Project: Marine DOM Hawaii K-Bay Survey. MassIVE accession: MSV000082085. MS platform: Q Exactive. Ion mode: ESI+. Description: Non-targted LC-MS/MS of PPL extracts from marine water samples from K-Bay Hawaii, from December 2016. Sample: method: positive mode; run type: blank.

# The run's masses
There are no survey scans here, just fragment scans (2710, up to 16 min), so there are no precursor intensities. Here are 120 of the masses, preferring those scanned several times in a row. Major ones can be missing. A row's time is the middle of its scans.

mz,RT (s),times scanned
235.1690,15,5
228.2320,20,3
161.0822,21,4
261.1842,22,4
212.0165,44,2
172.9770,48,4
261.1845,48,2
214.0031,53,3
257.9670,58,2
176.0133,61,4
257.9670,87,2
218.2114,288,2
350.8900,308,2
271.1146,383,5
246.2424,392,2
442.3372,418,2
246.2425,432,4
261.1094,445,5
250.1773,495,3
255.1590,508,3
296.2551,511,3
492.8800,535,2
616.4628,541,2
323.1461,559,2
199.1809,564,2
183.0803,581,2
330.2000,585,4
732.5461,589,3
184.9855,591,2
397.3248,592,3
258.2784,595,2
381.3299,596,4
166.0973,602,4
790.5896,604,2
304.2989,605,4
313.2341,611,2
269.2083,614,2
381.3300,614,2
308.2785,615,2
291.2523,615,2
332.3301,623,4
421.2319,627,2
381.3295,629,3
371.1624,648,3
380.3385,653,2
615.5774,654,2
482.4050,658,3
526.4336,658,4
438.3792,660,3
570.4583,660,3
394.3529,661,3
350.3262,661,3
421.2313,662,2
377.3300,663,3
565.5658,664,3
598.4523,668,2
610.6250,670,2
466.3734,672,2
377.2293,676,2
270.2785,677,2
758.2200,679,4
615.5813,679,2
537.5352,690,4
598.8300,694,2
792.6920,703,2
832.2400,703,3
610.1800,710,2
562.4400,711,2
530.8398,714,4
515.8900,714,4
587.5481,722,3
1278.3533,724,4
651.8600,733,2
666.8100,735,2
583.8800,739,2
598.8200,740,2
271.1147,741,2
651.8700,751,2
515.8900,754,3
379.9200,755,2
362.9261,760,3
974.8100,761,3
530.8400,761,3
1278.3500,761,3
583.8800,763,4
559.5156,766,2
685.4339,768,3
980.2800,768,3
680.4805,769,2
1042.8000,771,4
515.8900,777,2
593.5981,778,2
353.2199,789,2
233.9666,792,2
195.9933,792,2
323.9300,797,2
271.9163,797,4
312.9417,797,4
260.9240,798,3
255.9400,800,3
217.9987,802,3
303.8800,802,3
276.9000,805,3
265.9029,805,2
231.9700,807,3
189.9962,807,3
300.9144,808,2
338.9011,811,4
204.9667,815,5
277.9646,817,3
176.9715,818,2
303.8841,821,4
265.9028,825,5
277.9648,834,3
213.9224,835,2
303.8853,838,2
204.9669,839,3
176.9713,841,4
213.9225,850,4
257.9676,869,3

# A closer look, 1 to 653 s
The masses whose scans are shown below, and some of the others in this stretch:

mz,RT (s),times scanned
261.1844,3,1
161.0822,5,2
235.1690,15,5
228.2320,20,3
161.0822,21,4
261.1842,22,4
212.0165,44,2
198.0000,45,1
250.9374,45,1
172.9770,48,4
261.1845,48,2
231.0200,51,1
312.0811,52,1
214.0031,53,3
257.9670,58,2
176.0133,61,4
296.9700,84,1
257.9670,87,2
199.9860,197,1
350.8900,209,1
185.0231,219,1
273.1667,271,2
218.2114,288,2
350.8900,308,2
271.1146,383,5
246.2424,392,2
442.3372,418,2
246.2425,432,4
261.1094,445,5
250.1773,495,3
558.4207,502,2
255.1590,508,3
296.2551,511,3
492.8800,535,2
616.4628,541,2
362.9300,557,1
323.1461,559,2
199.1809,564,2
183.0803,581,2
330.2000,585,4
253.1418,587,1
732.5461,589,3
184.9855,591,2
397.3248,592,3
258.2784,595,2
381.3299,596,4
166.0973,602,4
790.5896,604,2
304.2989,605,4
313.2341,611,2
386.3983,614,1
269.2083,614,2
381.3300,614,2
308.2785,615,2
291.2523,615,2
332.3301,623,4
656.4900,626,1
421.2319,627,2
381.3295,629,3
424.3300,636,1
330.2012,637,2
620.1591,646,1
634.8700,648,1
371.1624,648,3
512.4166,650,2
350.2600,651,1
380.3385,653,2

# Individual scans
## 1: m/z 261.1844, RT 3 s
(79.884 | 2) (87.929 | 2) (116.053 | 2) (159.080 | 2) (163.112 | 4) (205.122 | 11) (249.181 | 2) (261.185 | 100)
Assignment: Tentative composition C17H25O2+.
Peak assignments:
m/z 159.080 C11H11O+ loss of C6H14O
m/z 163.112 C11H15O+ loss of C6H10O
m/z 205.122 C13H17O2+ loss of C4H8
m/z 261.185 C17H25O2+ (precursor)
Candidates for C17H24O2 [M+H]+, with the chance of each:
COc1c(C=O)c(C)cc2c1C(C)(C)CCC2(C)C: 0.27
3,6a-diethyl-2,3,5,6,8,9-hexahydro-1H-benzo[f]chromen-7-one, CCC1CCC2=C(CCC3(CC)C(=O)CCC=C23)O1: 0.05
4-tert-butyl-5-(3-methoxyphenyl)-3,3-dimethyl-2H-furan, COc1cccc(C2=C(C(C)(C)C)C(C)(C)CO2)c1: 0.04
4-methoxy-2,6-bis[(E)-2-methylbut-2-enyl]phenol, CC=C(C)Cc1cc(OC)cc(CC(C)=CC)c1O: 0.04
none of these: 0.60

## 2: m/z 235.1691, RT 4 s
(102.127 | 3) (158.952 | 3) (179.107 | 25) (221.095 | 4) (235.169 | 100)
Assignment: Ion C15H23O2+, likely [M+H]+ of C15H22O2; structure open.
Peak assignments:
m/z 179.107 C11H15O2+ loss of C4H8
m/z 235.169 C15H23O2+ (precursor)

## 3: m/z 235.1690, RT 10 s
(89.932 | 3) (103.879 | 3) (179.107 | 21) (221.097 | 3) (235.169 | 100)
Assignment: Ion C15H23O2+, likely [M+H]+ of C15H22O2; structure open.
Peak assignments:
m/z 179.107 C11H15O2+ loss of C4H8
m/z 235.169 C15H23O2+ (precursor)

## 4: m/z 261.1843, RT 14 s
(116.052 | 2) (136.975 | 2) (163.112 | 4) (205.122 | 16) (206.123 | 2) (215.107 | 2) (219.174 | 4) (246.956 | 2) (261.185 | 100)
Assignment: Tentative composition C17H25O2+.
Peak assignments:
m/z 163.112 C11H15O+ loss of C6H10O
m/z 205.122 C13H17O2+ loss of C4H8
m/z 219.174 C15H23O+ loss of C2H2O
m/z 261.185 C17H25O2+ (precursor)

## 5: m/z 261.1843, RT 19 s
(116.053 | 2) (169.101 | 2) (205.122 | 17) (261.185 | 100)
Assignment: Ion C17H25O2+, likely [M+H]+ of C17H24O2; structure open.
Peak assignments:
m/z 205.122 C13H17O2+ loss of C4H8
m/z 261.185 C17H25O2+ (precursor)

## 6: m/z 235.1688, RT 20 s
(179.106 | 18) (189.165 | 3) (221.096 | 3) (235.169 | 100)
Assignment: Ion C15H23O2+, likely [M+H]+ of C15H22O2; structure open.
Peak assignments:
m/z 179.106 C11H15O2+ loss of C4H8
m/z 189.165 C14H21+ loss of CH2O2
m/z 235.169 C15H23O2+ (precursor)

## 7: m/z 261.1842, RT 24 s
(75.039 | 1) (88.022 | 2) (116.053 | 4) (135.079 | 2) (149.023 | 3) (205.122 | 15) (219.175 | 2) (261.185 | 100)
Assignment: Composition C17H25O2+; not identified further. This scan alone may not settle the call.
Peak assignments:
m/z 205.122 C13H17O2+ loss of C4H8
m/z 219.175 C15H23O+ loss of C2H2O
m/z 261.185 C17H25O2+ (precursor)
Candidates for C17H24O2 [M+H]+, with the chance of each:
1-(7-ethyl-2,2,4,4-tetramethyl-3H-chromen-6-yl)ethanone, CCc1cc2c(cc1C(C)=O)C(C)(C)CC(C)(C)O2: 0.16
CC(C)(C)c1cc(C=O)c2c(c1O)C(C)(C)CCC2: 0.03
none of these: 0.81

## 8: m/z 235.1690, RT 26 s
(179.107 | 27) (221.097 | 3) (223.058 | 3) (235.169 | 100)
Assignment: Ion C15H23O2+, likely [M+H]+ of C15H22O2; structure open.
Peak assignments:
m/z 179.107 C11H15O2+ loss of C4H8
m/z 235.169 C15H23O2+ (precursor)

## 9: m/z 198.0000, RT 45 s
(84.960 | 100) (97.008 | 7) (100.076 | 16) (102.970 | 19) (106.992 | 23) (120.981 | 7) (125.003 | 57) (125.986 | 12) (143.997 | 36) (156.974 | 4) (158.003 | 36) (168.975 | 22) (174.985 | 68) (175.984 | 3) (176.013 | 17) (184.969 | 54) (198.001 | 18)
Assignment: Reads as metal adduct ion.

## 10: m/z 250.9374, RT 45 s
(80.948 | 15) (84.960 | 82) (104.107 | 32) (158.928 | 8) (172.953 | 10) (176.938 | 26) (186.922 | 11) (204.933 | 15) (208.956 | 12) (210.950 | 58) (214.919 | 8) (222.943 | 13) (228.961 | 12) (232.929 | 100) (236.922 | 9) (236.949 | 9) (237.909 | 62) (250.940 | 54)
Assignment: Reads as inorganic or metal-containing ion.

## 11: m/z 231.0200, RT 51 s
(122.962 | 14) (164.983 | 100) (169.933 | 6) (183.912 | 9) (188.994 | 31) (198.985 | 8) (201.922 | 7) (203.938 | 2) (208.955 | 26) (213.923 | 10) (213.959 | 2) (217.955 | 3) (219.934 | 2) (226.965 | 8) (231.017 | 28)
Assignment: Reads as inorganic or metal-containing ion.

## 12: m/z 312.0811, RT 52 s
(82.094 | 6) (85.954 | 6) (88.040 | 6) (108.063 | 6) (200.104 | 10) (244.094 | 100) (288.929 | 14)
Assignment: Tentative formulas, best first: C8H20NNaO8P+, score 0.11. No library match.

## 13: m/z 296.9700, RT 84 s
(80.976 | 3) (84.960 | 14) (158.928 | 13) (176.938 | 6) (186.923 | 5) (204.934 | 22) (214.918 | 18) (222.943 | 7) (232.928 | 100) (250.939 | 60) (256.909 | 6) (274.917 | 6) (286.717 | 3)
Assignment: Reads as inorganic or metal-containing ion.

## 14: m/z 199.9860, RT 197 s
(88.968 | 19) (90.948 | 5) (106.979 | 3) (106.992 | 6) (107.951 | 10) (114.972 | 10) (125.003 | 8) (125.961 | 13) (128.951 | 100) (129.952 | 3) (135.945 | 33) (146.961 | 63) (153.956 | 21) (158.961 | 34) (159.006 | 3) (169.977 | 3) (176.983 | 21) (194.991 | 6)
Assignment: Reads as inorganic or metal-containing ion.

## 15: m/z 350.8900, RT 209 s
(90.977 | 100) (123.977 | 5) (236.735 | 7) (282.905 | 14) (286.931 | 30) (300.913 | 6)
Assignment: Reads as inorganic or metal-containing ion.

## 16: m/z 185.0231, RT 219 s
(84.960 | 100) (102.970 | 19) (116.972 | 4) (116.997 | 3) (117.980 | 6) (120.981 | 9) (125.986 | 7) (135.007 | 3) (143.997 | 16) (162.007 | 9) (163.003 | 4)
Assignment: Likely calcium adduct ion: CaC5H9N2O3+.

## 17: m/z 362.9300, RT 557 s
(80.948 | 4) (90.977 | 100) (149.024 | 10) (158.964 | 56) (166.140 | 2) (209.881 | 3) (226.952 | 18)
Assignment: Reads as salt cluster ion.

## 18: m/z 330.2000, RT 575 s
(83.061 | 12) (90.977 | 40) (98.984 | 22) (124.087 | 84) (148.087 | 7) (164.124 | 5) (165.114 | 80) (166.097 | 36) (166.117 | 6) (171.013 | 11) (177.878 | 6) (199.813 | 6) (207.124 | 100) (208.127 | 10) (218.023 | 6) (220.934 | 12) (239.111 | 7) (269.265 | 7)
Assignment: Formula: undetermined. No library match.

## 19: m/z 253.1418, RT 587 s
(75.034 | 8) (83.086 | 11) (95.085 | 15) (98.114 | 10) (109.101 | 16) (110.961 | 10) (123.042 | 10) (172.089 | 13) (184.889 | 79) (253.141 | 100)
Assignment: Tentative composition C12H22NaO4+. This scan alone may not settle the call.

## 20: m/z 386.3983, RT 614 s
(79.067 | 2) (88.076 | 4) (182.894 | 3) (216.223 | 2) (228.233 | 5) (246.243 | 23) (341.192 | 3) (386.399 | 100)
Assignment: Composition C24H52NO2+; not identified further.
Peak assignments:
m/z 88.076 C4H10NO+
m/z 228.233 C14H30NO+ loss of C10H22O
m/z 246.243 C14H32NO2+ loss of C10H20
m/z 386.399 C24H52NO2+ (precursor)
Candidates, with the chance of each:
didecyl-bis(2-hydroxyethyl)azanium, CCCCCCCCCC[N+](CCO)(CCO)CCCCCCCCCC as [M]+: 0.26
Bis-(2-decyloxy-ethyl)-amine, CCCCCCCCCCOCCNCCOCCCCCCCCCC as [M+H]+: 0.07
none of these: 0.67

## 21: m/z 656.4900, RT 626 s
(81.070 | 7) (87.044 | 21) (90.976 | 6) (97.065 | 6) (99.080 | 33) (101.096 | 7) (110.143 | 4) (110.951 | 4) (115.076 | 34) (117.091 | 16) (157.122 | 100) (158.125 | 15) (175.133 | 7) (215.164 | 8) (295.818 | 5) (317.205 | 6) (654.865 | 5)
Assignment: Ion C33H70NO11+, likely [M+NH4]+ of C33H66O11; structure open. Likely class: Organooxygen compounds.
Peak assignments:
m/z 81.070 C6H9+
m/z 87.044 C4H7O2+
m/z 97.065 C6H9O+
m/z 99.080 C6H11O+
m/z 101.096 C6H13O+
m/z 115.076 C6H11O2+
m/z 117.091 C6H13O2+
m/z 157.122 C9H17O2+
m/z 175.133 C9H19O3+
m/z 215.164 C12H23O3+
Candidates for C33H66O11 [M+NH4]+, with the chance of each:
C=CCOCC(C)OCC(C)OCC(C)OCC(C)OCC(C)OCC(C)OCC(C)OCC(C)OCC(C)OCC(C)O (in silico): 0.15
C=CCOC(C)COC(C)COC(C)COC(C)COC(C)COC(C)COC(C)COC(C)COC(C)COC(C)CO (in silico): 0.05
none of these: 0.80

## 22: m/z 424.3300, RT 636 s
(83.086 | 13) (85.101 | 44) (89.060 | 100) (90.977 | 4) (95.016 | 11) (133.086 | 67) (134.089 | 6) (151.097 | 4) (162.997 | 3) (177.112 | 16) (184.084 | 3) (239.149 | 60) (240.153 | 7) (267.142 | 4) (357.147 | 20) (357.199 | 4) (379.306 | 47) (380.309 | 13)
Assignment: Tentative composition C21H46NO7+.
Peak assignments:
m/z 83.086 C6H11+
m/z 85.101 C6H13+
m/z 89.060 C4H9O2+
m/z 133.086 C6H13O3+
m/z 151.097 C6H15O4+
m/z 177.112 C8H17O4+
m/z 239.149 C10H23O6+ loss of C11H23NO
m/z 379.306 C20H43O6+ loss of CH3NO
Candidates for C21H42O7 [M+NH4]+, with the chance of each:
CCCCCCCCCCOCCOCCOCCOCCOCCOC=O (in silico): 0.13
none of these: 0.87

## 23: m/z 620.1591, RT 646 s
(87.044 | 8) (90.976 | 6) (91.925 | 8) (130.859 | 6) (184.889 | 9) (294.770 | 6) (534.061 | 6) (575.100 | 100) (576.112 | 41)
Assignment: Precursor loses C2H7N to 575.100. Tentative formulas, best first: C28H30NO15+, score 0.23. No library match.

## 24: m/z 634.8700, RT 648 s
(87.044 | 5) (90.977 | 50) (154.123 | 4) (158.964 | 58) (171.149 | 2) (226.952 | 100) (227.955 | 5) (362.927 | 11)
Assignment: Reads as inorganic or metal-containing ion.

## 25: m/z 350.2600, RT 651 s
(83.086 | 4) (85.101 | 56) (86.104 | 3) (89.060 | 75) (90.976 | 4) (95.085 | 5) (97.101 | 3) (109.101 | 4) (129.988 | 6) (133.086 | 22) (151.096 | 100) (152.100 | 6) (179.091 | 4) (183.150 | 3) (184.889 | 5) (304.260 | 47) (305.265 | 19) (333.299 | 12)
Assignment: Formula: undetermined. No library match.

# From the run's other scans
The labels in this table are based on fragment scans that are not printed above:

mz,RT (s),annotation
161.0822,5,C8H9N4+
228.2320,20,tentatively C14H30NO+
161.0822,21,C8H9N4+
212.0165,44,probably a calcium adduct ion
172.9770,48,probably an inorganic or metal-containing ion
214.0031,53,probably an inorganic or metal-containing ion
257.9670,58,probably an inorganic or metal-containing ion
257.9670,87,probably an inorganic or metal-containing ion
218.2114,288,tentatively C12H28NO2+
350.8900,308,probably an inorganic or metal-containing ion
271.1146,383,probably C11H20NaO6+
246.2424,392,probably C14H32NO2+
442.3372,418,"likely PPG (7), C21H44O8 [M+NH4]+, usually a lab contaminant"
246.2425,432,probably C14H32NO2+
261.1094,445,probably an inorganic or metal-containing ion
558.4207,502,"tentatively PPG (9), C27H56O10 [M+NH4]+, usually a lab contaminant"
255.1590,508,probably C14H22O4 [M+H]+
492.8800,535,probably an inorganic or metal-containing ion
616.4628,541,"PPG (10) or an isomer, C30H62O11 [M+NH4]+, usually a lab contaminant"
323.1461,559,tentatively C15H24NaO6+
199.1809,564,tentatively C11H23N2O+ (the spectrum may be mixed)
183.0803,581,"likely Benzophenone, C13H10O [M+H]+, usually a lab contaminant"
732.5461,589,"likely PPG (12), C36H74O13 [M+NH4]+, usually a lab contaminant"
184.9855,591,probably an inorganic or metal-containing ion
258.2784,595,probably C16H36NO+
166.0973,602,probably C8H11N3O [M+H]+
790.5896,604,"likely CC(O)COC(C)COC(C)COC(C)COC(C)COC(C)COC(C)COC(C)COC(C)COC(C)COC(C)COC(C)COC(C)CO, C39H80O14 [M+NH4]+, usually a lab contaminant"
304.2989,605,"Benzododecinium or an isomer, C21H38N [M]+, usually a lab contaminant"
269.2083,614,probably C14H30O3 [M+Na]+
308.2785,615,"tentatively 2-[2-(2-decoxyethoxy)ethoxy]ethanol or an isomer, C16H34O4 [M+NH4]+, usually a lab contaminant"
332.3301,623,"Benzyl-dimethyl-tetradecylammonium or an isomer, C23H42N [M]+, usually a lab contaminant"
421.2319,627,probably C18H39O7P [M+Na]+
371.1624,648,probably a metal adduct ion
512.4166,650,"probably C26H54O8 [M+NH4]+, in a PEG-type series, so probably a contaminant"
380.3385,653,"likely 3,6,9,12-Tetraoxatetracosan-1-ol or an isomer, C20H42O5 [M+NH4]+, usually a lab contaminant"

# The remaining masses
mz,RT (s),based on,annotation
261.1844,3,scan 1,tentatively C17H25O2+
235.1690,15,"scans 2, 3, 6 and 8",probably C15H22O2 [M+H]+
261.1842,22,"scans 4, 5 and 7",probably C17H24O2 [M+H]+
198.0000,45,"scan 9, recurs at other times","probably a metal adduct ion (perhaps background, or a peak's tail)"
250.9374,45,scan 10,probably an inorganic or metal-containing ion
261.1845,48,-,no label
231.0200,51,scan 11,probably an inorganic or metal-containing ion
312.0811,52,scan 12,no label
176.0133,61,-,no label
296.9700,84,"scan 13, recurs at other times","probably an inorganic or metal-containing ion (perhaps background, or a peak's tail)"
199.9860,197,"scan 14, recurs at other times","probably an inorganic or metal-containing ion (perhaps background, or a peak's tail)"
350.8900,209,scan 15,probably an inorganic or metal-containing ion
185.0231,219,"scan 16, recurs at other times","probably a calcium adduct ion (perhaps background, or a peak's tail)"
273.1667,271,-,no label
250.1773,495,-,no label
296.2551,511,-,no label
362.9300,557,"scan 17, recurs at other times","probably a salt cluster ion (perhaps background, or a peak's tail)"
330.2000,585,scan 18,no label
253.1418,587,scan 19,tentatively C12H22NaO4+
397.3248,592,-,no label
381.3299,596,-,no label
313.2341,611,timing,"probably [M+Na]+ of the molecule that gives 308.2785 (tentatively 2-[2-(2-decoxyethoxy)ethoxy]ethanol or an isomer), usually a lab contaminant"
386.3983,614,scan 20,C24H52NO2+
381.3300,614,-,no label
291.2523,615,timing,"probably [M+H]+ of the molecule that gives 308.2785 (tentatively 2-[2-(2-decoxyethoxy)ethoxy]ethanol or an isomer), usually a lab contaminant"
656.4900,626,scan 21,probably C33H66O11 [M+NH4]+
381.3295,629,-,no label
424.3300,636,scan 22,tentatively C21H46NO7+
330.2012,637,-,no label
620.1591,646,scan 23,no label
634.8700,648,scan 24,probably an inorganic or metal-containing ion
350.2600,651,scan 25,no label

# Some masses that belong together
- At 615 s, 3 masses probably come from one molecule, tentatively 2-[2-(2-decoxyethoxy)ethoxy]ethanol or an isomer (C16H34O4), usually a lab contaminant: 308.2785 [M+NH4]+, 291.2523 [M+H]+ and 313.2341 [M+Na]+.